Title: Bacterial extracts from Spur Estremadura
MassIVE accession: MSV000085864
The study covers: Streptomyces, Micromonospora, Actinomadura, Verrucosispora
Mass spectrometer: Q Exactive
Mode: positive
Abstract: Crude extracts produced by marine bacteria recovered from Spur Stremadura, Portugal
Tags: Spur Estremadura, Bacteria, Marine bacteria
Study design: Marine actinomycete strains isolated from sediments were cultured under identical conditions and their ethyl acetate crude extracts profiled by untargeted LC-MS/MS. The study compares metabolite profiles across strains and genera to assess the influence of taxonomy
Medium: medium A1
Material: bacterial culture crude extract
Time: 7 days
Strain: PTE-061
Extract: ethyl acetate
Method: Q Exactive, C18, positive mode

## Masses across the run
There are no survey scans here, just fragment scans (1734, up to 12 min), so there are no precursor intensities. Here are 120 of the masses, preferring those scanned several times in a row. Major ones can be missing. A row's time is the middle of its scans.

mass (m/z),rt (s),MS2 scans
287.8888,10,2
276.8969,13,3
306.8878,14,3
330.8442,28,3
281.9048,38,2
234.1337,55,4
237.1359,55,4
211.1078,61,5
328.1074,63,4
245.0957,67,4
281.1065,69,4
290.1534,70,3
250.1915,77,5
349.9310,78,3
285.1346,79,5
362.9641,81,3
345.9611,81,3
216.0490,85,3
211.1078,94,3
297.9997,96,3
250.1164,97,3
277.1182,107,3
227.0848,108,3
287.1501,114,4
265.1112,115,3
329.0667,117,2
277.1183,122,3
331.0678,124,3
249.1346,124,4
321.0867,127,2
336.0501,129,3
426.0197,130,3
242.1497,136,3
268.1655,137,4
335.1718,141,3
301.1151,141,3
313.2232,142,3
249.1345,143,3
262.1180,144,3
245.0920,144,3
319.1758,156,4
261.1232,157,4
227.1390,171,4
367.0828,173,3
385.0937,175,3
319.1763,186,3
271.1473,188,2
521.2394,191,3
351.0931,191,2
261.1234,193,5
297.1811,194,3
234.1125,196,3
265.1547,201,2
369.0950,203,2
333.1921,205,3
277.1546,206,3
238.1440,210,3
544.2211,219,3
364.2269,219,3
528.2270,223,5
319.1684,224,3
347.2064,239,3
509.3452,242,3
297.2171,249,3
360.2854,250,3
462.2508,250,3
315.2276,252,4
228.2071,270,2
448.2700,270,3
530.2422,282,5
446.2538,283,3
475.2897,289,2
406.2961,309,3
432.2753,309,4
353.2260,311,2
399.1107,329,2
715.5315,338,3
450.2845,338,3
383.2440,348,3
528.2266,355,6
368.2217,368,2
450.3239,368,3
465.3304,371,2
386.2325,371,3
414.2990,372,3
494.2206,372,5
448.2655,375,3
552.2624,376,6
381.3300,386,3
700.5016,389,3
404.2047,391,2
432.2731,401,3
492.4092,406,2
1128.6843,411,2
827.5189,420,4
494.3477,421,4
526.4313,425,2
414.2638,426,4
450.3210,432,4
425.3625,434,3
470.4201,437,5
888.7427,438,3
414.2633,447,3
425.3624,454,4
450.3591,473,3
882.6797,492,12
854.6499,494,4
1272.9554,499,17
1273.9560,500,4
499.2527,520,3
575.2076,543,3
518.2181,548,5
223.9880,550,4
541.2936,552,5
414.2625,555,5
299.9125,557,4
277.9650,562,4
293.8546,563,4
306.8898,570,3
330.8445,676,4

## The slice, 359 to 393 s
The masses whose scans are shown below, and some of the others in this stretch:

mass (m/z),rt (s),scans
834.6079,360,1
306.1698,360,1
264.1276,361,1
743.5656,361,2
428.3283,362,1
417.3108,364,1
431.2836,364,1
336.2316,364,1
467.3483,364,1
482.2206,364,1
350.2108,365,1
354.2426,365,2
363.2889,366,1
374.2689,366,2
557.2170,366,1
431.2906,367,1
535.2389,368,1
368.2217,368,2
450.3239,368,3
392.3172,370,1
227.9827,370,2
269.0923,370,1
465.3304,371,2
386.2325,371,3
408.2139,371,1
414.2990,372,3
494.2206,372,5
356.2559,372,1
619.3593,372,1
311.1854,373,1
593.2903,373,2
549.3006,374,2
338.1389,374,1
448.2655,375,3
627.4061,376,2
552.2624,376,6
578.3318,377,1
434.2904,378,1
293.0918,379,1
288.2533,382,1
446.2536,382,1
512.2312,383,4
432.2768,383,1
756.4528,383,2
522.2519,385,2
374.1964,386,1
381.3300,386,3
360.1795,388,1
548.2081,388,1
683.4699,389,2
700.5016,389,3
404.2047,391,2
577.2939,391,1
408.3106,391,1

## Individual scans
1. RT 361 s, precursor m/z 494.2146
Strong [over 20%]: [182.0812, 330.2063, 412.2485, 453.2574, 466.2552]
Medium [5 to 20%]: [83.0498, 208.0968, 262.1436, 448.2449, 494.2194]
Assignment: Small ions: 83.0498 C5H7O+.

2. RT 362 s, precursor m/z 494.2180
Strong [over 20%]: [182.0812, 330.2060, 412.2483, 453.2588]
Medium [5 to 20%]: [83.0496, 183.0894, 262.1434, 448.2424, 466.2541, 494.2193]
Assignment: Small ions: 83.0496 C5H7O+.

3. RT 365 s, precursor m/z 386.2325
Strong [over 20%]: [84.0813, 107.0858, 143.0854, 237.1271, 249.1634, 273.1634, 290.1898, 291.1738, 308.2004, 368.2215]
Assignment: Ion C23H32NO4+, likely [M+H]+ of C23H31NO4; structure open. Confidence 0.90.
Fragment ions:
- 368.2215 = C23H30NO3+
- 308.2004 = C21H26NO+
- 291.1738 = C21H23O+
- 290.1898 = C21H24N+
- 273.1634 = C21H21+
- 249.1634 = C19H21+
- 237.1271 = C17H17O+
- 143.0854 = C11H11+
- 107.0858 = C8H11+
- 84.0813 = C5H10N+

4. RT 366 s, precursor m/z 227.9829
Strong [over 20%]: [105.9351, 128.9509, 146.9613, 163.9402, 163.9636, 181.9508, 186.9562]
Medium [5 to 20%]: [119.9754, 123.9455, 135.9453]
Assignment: Reads as inorganic or metal-containing ion. Confidence 0.80.

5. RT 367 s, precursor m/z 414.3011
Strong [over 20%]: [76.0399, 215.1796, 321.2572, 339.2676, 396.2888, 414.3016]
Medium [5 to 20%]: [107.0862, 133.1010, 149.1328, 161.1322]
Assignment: Ion formula C26H40NO3+; adduct and structure open. Confidence 1.00. Likely class: Steroids and steroid derivatives.
Fragment ions:
- 414.3016 = C26H40NO3+ precursor
- 396.2888 = C26H38NO2+
- 339.2676 = C24H35O+
- 321.2572 = C24H33+
- 215.1796 = C16H23+
- 161.1322 = C12H17+
- 149.1328 = C11H17+
- 133.1010 = C10H13+
- 107.0862 = C8H11+
- 76.0399 = C2H6NO2+

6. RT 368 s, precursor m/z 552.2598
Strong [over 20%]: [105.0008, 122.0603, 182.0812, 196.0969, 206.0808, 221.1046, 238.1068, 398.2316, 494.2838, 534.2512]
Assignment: Neutral losses: H2O to 534.2512. Ranked ion formulas (unconfirmed): C26H43NNaO8S+, score 0.83. The first would be C26H43NO8S as [M+Na]+. Under C26H43NNaO8S+: fragments: 534.2512 C26H41NNaO7S+, 238.1068 C12H16NO4+, 206.0808 C11H12NO3+, 196.0969 C10H14NO3+, 182.0812 C9H12NO3+, 122.0603 C7H8NO+, 105.0008 C3H5O2S+.

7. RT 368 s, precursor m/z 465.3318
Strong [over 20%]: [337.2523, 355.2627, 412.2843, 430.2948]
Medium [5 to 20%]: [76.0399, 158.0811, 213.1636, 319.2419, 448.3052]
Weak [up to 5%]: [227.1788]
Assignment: Ion formula C26H45N2O5+; adduct and structure open. Confidence 1.00. Likely class: Steroids and steroid derivatives.
Fragment ions:
- 448.3052 = C26H42NO5+
- 430.2948 = C26H40NO4+
- 412.2843 = C26H38NO3+
- 355.2627 = C24H35O2+
- 337.2523 = C24H33O+
- 319.2419 = C24H31+
- 227.1788 = C17H23+
- 213.1636 = C16H21+
- 158.0811 = C7H12NO3+
- 76.0399 = C2H6NO2+

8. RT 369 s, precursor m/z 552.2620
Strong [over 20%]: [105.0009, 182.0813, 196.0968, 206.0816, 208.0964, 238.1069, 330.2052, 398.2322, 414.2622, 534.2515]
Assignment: Neutral losses: H2O to 534.2515. Ranked ion formulas (unconfirmed): C28H42NO8S+, score 0.76; C26H43NNaO8S+, score 0.20. Under C28H42NO8S+: peaks explained: 534.2515 C28H40NO7S+, 398.2322 C24H32NO4+, 330.2052 C20H28NO3+, 238.1069 C12H16NO4+, 208.0964 C11H14NO3+, 206.0816 C11H12NO3+, 196.0968 C10H14NO3+, 182.0813 C9H12NO3+, 105.0009 C3H5O2S+.

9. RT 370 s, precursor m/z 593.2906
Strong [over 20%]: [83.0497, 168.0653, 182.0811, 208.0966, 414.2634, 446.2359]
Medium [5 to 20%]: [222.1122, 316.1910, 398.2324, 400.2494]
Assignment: Small ions: 83.0497 C5H7O+. Ranked ion formulas (unconfirmed): C26H45N2O13+, score 0.12.

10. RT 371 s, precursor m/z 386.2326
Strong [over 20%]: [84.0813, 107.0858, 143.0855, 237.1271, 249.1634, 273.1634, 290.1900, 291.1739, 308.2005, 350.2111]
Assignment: Ion C23H32NO4+, likely [M+H]+ of C23H31NO4; structure open. Confidence 0.90.
Fragment ions:
- 350.2111 = C23H28NO2+
- 308.2005 = C21H26NO+
- 291.1739 = C21H23O+
- 290.1900 = C21H24N+
- 273.1634 = C21H21+
- 249.1634 = C19H21+
- 237.1271 = C17H17O+
- 143.0855 = C11H11+
- 107.0858 = C8H11+
- 84.0813 = C5H10N+

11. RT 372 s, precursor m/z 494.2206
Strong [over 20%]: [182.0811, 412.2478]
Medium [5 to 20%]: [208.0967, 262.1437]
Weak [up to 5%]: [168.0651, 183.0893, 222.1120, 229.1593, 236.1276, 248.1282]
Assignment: Best ion formula, uncertain: C25H36NO7S+. Another ion of the same compound would help confirm this. Confidence 0.72.
Fragment ions:
- 412.2478 = C25H34NO4+
- 262.1437 = C15H20NO3+
- 248.1282 = C14H18NO3+
- 208.0967 = C11H14NO3+
- 182.0811 = C9H12NO3+

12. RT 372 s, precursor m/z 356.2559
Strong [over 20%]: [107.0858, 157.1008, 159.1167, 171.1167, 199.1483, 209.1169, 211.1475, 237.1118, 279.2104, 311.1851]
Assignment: Small ions: 159.1167 C12H15+, 107.0858 C8H11+.

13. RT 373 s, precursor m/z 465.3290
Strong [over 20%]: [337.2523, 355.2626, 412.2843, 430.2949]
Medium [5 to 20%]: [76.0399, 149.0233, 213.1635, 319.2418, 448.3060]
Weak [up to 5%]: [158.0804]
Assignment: Small ions: 76.0399 C2H6NO2+. Ranked ion formulas (unconfirmed): C24H46N2NaO5+, score 0.12.

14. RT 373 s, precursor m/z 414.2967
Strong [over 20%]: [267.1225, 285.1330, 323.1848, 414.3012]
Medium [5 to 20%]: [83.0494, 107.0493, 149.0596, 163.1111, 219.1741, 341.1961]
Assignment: Small ions: 107.0493 C7H7O+, 83.0494 C5H7O+. Ranked ion formulas (unconfirmed): C21H40N3O5+, score 0.12.

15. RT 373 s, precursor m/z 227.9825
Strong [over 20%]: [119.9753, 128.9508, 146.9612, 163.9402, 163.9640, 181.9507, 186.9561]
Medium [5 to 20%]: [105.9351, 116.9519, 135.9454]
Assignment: Reads as inorganic or metal-containing ion. Confidence 0.80.

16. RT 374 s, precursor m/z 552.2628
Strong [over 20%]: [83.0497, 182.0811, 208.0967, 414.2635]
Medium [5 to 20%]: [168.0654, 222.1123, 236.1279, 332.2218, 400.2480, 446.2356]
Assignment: Ranked ion formulas (unconfirmed): C28H42NO8S+, score 0.81. The first would be C28H41NO8S as [M+H]+. Under C28H42NO8S+: fragment formulas: 446.2356 C25H36NO4S+, 414.2635 C25H36NO4+, 400.2480 C24H34NO4+, 332.2218 C20H30NO3+, 236.1279 C13H18NO3+, 222.1123 C12H16NO3+, 208.0967 C11H14NO3+, 182.0811 C9H12NO3+, 168.0654 C8H10NO3+, 83.0497 C5H7O+.

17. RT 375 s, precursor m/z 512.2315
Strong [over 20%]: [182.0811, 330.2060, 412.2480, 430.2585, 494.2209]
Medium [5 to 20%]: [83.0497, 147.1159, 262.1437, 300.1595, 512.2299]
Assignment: Best ion formula, uncertain: C25H38NO8S+. Confidence 0.73.
Fragment ions:
- 512.2299 = C25H38NO8S+ precursor
- 494.2209 = C25H36NO7S+
- 430.2585 = C25H36NO5+
- 412.2480 = C25H34NO4+
- 330.2060 = C20H28NO3+
- 300.1595 = C18H22NO3+
- 262.1437 = C15H20NO3+
- 182.0811 = C9H12NO3+
- 83.0497 = C5H7O+

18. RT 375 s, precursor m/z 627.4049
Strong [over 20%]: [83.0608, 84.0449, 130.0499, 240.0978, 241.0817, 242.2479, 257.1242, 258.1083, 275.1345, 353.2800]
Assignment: Ion C30H55N6O8+, likely [M+H]+ of C30H54N6O8; structure open. Confidence 0.93. Likely class: Polypeptides.
Fragment ions:
- 353.2800 = C20H37N2O3+
- 275.1345 = C10H19N4O5+
- 258.1083 = C10H16N3O5+
- 242.2479 = C15H32NO+
- 241.0817 = C10H13N2O5+
- 240.0978 = C10H14N3O4+
- 130.0499 = C5H8NO3+
- 84.0449 = C4H6NO+
- 83.0608 = C4H7N2+

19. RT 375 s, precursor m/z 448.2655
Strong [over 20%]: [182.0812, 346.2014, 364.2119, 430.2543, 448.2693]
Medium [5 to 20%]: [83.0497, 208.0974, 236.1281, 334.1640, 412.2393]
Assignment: Neutral losses: H2O to 430.2543. Ranked ion formulas (unconfirmed): C20H38N3O8+, score 0.67. The first would be C20H37N3O8 as [M+H]+. Under C20H38N3O8+: peaks explained: 430.2543 C20H36N3O7+, 334.1640 C18H24NO5+, 236.1281 C13H18NO3+, 208.0974 C11H14NO3+, 182.0812 C9H12NO3+, 83.0497 C5H7O+.

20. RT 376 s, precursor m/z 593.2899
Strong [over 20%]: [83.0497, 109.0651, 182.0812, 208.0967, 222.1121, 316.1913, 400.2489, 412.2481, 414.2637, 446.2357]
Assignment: Small ions: 109.0651 C7H9O+, 83.0497 C5H7O+. Ranked ion formulas (unconfirmed): C30H45N2O8S+, score 0.08.

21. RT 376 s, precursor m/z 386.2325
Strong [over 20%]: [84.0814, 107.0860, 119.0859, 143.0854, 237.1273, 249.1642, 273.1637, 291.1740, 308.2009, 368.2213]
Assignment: Ion C23H32NO4+, likely [M+H]+ of C23H31NO4; structure open. Confidence 0.89.
Fragment ions:
- 368.2213 = C23H30NO3+
- 308.2009 = C21H26NO+
- 291.1740 = C21H23O+
- 273.1637 = C21H21+
- 249.1642 = C19H21+
- 237.1273 = C17H17O+
- 143.0854 = C11H11+
- 119.0859 = C9H11+
- 107.0860 = C8H11+
- 84.0814 = C5H10N+

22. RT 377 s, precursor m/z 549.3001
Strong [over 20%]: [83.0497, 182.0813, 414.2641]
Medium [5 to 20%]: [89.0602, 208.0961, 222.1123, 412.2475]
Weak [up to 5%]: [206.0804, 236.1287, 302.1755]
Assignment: Small ions: 89.0602 C4H9O2+, 83.0497 C5H7O+.

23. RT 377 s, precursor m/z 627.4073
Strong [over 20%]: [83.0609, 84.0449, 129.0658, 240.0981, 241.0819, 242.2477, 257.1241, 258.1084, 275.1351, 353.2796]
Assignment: Ion C30H55N6O8+, likely [M+H]+ of C30H54N6O8; structure open. Confidence 0.93. Likely class: Polypeptides.
Fragment ions:
- 353.2796 = C20H37N2O3+
- 275.1351 = C10H19N4O5+
- 258.1084 = C10H16N3O5+
- 242.2477 = C15H32NO+
- 241.0819 = C10H13N2O5+
- 240.0981 = C10H14N3O4+
- 129.0658 = C5H9N2O2+
- 84.0449 = C4H6NO+
- 83.0609 = C4H7N2+

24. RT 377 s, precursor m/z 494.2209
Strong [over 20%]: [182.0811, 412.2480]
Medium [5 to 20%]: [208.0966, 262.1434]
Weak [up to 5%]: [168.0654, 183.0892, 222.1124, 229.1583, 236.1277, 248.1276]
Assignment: Best ion formula, uncertain: C25H36NO7S+. Another ion of the same compound would help confirm this. Confidence 0.72.
Fragment ions:
- 412.2480 = C25H34NO4+
- 262.1434 = C15H20NO3+
- 208.0966 = C11H14NO3+
- 182.0811 = C9H12NO3+
- 168.0654 = C8H10NO3+

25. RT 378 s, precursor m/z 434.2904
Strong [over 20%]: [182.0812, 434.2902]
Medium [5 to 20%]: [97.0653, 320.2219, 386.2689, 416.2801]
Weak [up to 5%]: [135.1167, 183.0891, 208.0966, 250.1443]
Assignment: Best ion formula, uncertain: C25H40NO5+. Another ion of the same compound would help confirm this. Confidence 0.60.
Fragment ions:
- 434.2902 = C25H40NO5+ precursor
- 416.2801 = C25H38NO4+
- 386.2689 = C24H36NO3+
- 320.2219 = C19H30NO3+
- 250.1443 = C14H20NO3+
- 208.0966 = C11H14NO3+
- 183.0891 = C9H13NO3+•
- 182.0812 = C9H12NO3+
- 135.1167 = C10H15+
- 97.0653 = C6H9O+

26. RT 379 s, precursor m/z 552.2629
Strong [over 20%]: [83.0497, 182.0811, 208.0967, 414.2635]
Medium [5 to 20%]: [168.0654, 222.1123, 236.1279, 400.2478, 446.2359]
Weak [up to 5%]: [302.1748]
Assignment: Ranked ion formulas (unconfirmed): C28H42NO8S+, score 0.81. The first would be C28H41NO8S as [M+H]+. Under C28H42NO8S+: assigned product ions: 446.2359 C25H36NO4S+, 414.2635 C25H36NO4+, 400.2478 C24H34NO4+, 302.1748 C18H24NO3+, 236.1279 C13H18NO3+, 222.1123 C12H16NO3+, 208.0967 C11H14NO3+, 182.0811 C9H12NO3+, 168.0654 C8H10NO3+, 83.0497 C5H7O+.

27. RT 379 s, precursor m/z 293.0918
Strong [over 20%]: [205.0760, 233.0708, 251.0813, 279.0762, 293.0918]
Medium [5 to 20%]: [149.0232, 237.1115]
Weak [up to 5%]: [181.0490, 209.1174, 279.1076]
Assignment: Ion C17H13N2O3+, likely [M+H]+ of C17H12N2O3; structure open. Confidence 0.98.
Fragment ions:
- 293.0918 = C17H13N2O3+ precursor
- 279.0762 = C16H11N2O3+
- 251.0813 = C15H11N2O2+
- 233.0708 = C15H9N2O+
- 205.0760 = C14H9N2+
- 149.0232 = C8H5O3+
Possible structures for C17H12N2O3 [M+H]+ (probability):
- methyl 1-(furan-3-yl)-9H-pyrido[3,4-b]indole-3-carboxylate, COC(=O)c1cc2c([nH]c3ccccc32)c(-c2ccoc2)n1: 0.38
- methyl 1-(furan-2-yl)-9H-pyrido[3,4-b]indole-3-carboxylate, COC(=O)c1cc2c([nH]c3ccccc32)c(-c2ccco2)n1: 0.21
- not listed: 0.41

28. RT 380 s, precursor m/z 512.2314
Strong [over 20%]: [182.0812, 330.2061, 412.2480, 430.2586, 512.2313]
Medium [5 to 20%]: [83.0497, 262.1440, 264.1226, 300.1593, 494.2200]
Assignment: Best ion formula, uncertain: C25H38NO8S+. Confidence 0.73.
Fragment ions:
- 512.2313 = C25H38NO8S+ precursor
- 494.2200 = C25H36NO7S+
- 430.2586 = C25H36NO5+
- 412.2480 = C25H34NO4+
- 330.2061 = C20H28NO3+
- 300.1593 = C18H22NO3+
- 264.1226 = C14H18NO4+
- 262.1440 = C15H20NO3+
- 182.0812 = C9H12NO3+
- 83.0497 = C5H7O+

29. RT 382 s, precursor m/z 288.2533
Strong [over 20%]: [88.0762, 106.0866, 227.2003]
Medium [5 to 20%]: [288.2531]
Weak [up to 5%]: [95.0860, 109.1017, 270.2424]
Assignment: [M+H]+ of C16H33NO3: Lauryl diethanolamide, CCCCCCCCCCCC(=O)N(CCO)CCO, or an isomer much like it. Confidence 0.99. Likely class: Fatty Acyls.
Fragment ions:
- 288.2531 = C16H34NO3+ precursor
- 227.2003 = C14H27O2+
- 106.0866 = C4H12NO2+
- 88.0762 = C4H10NO+
Possible structures for C16H33NO3 [M+H]+ (probability):
- Lauryl diethanolamide, CCCCCCCCCCCC(=O)N(CCO)CCO: 0.16
- not listed: 0.84

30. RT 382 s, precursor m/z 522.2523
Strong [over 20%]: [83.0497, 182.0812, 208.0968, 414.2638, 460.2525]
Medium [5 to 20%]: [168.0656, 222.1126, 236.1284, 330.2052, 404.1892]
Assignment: Best ion formula, uncertain: C27H40NO7S+. Confidence 0.63.
Fragment ions:
- 460.2525 = C26H38NO4S+
- 414.2638 = C25H36NO4+
- 404.1892 = C22H30NO4S+
- 330.2052 = C20H28NO3+
- 236.1284 = C13H18NO3+
- 222.1126 = C12H16NO3+
- 208.0968 = C11H14NO3+
- 182.0812 = C9H12NO3+
- 168.0656 = C8H10NO3+
- 83.0497 = C5H7O+

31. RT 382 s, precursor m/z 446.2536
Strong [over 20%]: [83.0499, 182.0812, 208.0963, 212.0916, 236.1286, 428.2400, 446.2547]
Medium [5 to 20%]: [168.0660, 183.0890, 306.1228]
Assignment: Best ion formula, uncertain: C25H36NO6+. Confidence 0.83.
Fragment ions:
- 446.2547 = C25H36NO6+ precursor
- 236.1286 = C13H18NO3+
- 212.0916 = C10H14NO4+
- 208.0963 = C11H14NO3+
- 183.0890 = C9H13NO3+•
- 182.0812 = C9H12NO3+
- 168.0660 = C8H10NO3+
- 83.0499 = C5H7O+

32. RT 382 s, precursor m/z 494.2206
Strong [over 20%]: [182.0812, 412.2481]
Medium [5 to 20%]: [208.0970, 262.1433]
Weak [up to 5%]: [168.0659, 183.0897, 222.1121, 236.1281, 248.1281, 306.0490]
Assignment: Best ion formula, uncertain: C25H36NO7S+. Another ion of the same compound would help confirm this. Confidence 0.71.
Fragment ions:
- 412.2481 = C25H34NO4+
- 262.1433 = C15H20NO3+
- 208.0970 = C11H14NO3+
- 182.0812 = C9H12NO3+
- 168.0659 = C8H10NO3+

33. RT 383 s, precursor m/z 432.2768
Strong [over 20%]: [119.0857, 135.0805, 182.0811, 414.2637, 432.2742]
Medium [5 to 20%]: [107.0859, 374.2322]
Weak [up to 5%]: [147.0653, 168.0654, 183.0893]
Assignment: Small ions: 135.0805 C9H11O+, 119.0857 C9H11+, 107.0859 C8H11+.

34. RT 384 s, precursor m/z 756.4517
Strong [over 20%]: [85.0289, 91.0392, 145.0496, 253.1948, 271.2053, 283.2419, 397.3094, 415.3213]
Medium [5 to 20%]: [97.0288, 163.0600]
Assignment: Tentatively Melongoside F, CC1CCC2(OC1)OC1CC3C4CC=C5CC(OC6OC(CO)C(O)C(O)C6OC6OC(CO)C(O)C(O)C6O)CCC5(C)C4CCC3(C)C1C2C or a related isomer (C39H62O13, [M+NH4]+). Confidence 0.51. Likely class: Steroids and steroid derivatives.
Fragment ions:
- 415.3213 = C27H43O3+
- 397.3094 = C27H41O2+
- 283.2419 = C21H31+
- 271.2053 = C19H27O+
- 253.1948 = C19H25+
- 163.0600 = C6H11O5+
- 145.0496 = C6H9O4+
- 97.0288 = C5H5O2+
- 91.0392 = C3H7O3+
- 85.0289 = C4H5O2+
Possible structures for C39H62O13 [M+NH4]+ (probability):
- Funkioside C, CC1CCC2(OC1)OC1CC3C4CC=C5CC(OC6OC(CO)C(OC7OC(CO)C(O)C(O)C7O)C(O)C6O)CCC5(C)C4CCC3(C)C1C2C: 0.06
- Melongoside F, CC1CCC2(OC1)OC1CC3C4CC=C5CC(OC6OC(CO)C(O)C(O)C6OC6OC(CO)C(O)C(O)C6O)CCC5(C)C4CCC3(C)C1C2C: 0.06
- CC1CCC2(OC1)OC1CC3C4CC=C5CC(OC6OC(CO)C(O)C(OC7OC(CO)C(O)C(O)C7O)C6O)CCC5(C)C4CCC3(C)C1C2C: 0.03
- not listed: 0.85

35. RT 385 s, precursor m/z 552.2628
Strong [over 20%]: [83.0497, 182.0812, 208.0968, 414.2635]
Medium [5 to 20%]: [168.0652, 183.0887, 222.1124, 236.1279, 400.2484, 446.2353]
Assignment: Ranked ion formulas (unconfirmed): C28H42NO8S+, score 0.80. The first would be C28H41NO8S as [M+H]+. Under C28H42NO8S+: fragments: 446.2353 C25H36NO4S+, 414.2635 C25H36NO4+, 400.2484 C24H34NO4+, 236.1279 C13H18NO3+, 222.1124 C12H16NO3+, 208.0968 C11H14NO3+, 182.0812 C9H12NO3+, 168.0652 C8H10NO3+, 83.0497 C5H7O+.

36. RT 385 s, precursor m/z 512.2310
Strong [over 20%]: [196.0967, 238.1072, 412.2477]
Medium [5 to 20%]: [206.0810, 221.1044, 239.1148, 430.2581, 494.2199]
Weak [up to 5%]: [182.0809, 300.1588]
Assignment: Best ion formula, uncertain: C25H38NO8S+. This scan alone may not settle the call. Confidence 0.71.
Fragment ions:
- 494.2199 = C25H36NO7S+
- 430.2581 = C25H36NO5+
- 412.2477 = C25H34NO4+
- 300.1588 = C18H22NO3+
- 238.1072 = C12H16NO4+
- 221.1044 = C12H15NO3+•
- 206.0810 = C11H12NO3+
- 196.0967 = C10H14NO3+
- 182.0809 = C9H12NO3+

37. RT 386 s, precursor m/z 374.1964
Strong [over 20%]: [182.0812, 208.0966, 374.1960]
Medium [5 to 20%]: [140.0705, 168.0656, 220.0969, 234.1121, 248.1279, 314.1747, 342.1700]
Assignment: Ion C21H28NO5+, likely [M+H]+ of C21H27NO5; structure open. Confidence 0.72.
Fragment ions:
- 374.1960 = C21H28NO5+ precursor
- 342.1700 = C20H24NO4+
- 314.1747 = C19H24NO3+
- 248.1279 = C14H18NO3+
- 234.1121 = C13H16NO3+
- 220.0969 = C12H14NO3+
- 208.0966 = C11H14NO3+
- 182.0812 = C9H12NO3+
- 168.0656 = C8H10NO3+
- 140.0705 = C7H10NO2+

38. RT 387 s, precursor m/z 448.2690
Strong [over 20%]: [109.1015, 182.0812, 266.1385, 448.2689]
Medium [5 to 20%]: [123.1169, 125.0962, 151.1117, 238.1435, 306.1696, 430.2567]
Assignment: Best ion formula, uncertain: C25H38NO6+. May be an in-source fragment. Confidence 0.72.
Fragment ions:
- 448.2689 = C25H38NO6+ precursor
- 306.1696 = C17H24NO4+
- 266.1385 = C14H20NO4+
- 238.1435 = C13H20NO3+
- 182.0812 = C9H12NO3+
- 151.1117 = C10H15O+
- 125.0962 = C8H13O+
- 123.1169 = C9H15+
- 109.1015 = C8H13+

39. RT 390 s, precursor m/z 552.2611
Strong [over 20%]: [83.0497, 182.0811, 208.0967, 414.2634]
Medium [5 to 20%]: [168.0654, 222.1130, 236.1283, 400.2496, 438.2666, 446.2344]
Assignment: Small ions: 168.0654 C8H10NO3+, 83.0497 C5H7O+.

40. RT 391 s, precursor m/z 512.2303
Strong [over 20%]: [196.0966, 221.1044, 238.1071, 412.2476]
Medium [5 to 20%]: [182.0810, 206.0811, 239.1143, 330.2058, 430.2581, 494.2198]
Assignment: Best ion formula, uncertain: C25H38NO8S+. This scan alone may not settle the call. Confidence 0.69.
Fragment ions:
- 494.2198 = C25H36NO7S+
- 430.2581 = C25H36NO5+
- 412.2476 = C25H34NO4+
- 330.2058 = C20H28NO3+
- 238.1071 = C12H16NO4+
- 221.1044 = C12H15NO3+•
- 206.0811 = C11H12NO3+
- 196.0966 = C10H14NO3+
- 182.0810 = C9H12NO3+

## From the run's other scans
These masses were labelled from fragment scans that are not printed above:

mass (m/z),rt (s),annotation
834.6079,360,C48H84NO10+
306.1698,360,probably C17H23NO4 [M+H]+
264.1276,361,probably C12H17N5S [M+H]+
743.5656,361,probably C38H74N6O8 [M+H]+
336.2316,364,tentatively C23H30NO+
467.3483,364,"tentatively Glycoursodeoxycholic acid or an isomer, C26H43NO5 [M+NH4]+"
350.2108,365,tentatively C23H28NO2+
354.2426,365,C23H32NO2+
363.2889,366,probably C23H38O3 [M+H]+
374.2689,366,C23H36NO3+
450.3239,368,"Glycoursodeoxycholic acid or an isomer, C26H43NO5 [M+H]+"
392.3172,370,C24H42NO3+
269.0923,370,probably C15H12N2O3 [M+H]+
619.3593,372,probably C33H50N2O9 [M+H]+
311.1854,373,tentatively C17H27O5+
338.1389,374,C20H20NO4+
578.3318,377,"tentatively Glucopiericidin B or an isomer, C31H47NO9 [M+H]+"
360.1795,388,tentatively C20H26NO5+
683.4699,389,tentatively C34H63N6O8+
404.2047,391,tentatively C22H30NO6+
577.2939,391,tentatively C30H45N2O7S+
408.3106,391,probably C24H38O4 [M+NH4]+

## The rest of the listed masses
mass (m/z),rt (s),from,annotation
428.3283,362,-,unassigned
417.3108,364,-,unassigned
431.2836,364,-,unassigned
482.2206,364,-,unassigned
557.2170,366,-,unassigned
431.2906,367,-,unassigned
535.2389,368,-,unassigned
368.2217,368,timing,probably [M+H-H2O]+ of the molecule that gives 386.2325 (C23H31NO4)
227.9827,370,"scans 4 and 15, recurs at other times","probably an inorganic or metal-containing ion (perhaps background, or a peak's tail)"
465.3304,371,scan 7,C26H45N2O5+
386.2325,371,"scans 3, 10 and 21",probably C23H31NO4 [M+H]+
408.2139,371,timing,probably [M+Na]+ of the molecule that gives 386.2325 (C23H31NO4)
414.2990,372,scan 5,C26H40NO3+
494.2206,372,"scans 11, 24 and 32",tentatively C25H36NO7S+
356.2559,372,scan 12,unassigned
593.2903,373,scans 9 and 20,unassigned
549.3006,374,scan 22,unassigned
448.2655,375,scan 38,tentatively C25H38NO6+
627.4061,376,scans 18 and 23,probably C30H54N6O8 [M+H]+
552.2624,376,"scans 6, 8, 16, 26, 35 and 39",unassigned
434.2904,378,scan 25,tentatively C25H40NO5+
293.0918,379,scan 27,probably C17H12N2O3 [M+H]+
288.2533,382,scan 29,"Lauryl diethanolamide or an isomer, C16H33NO3 [M+H]+, usually a lab contaminant"
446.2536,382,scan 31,tentatively C25H36NO6+
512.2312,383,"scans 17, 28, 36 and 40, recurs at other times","tentatively C25H38NO8S+ (perhaps background, or a peak's tail)"
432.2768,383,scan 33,unassigned
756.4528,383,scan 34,"tentatively Melongoside F or an isomer, C39H62O13 [M+NH4]+"
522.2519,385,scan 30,tentatively C27H40NO7S+
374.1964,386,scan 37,probably C21H27NO5 [M+H]+
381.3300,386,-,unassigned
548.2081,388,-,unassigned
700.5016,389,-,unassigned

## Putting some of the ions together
- At 371 s, 3 masses probably come from one molecule, C23H31NO4: 386.2325 [M+H]+, 408.2139 [M+Na]+ and 368.2217 [M+H-H2O]+.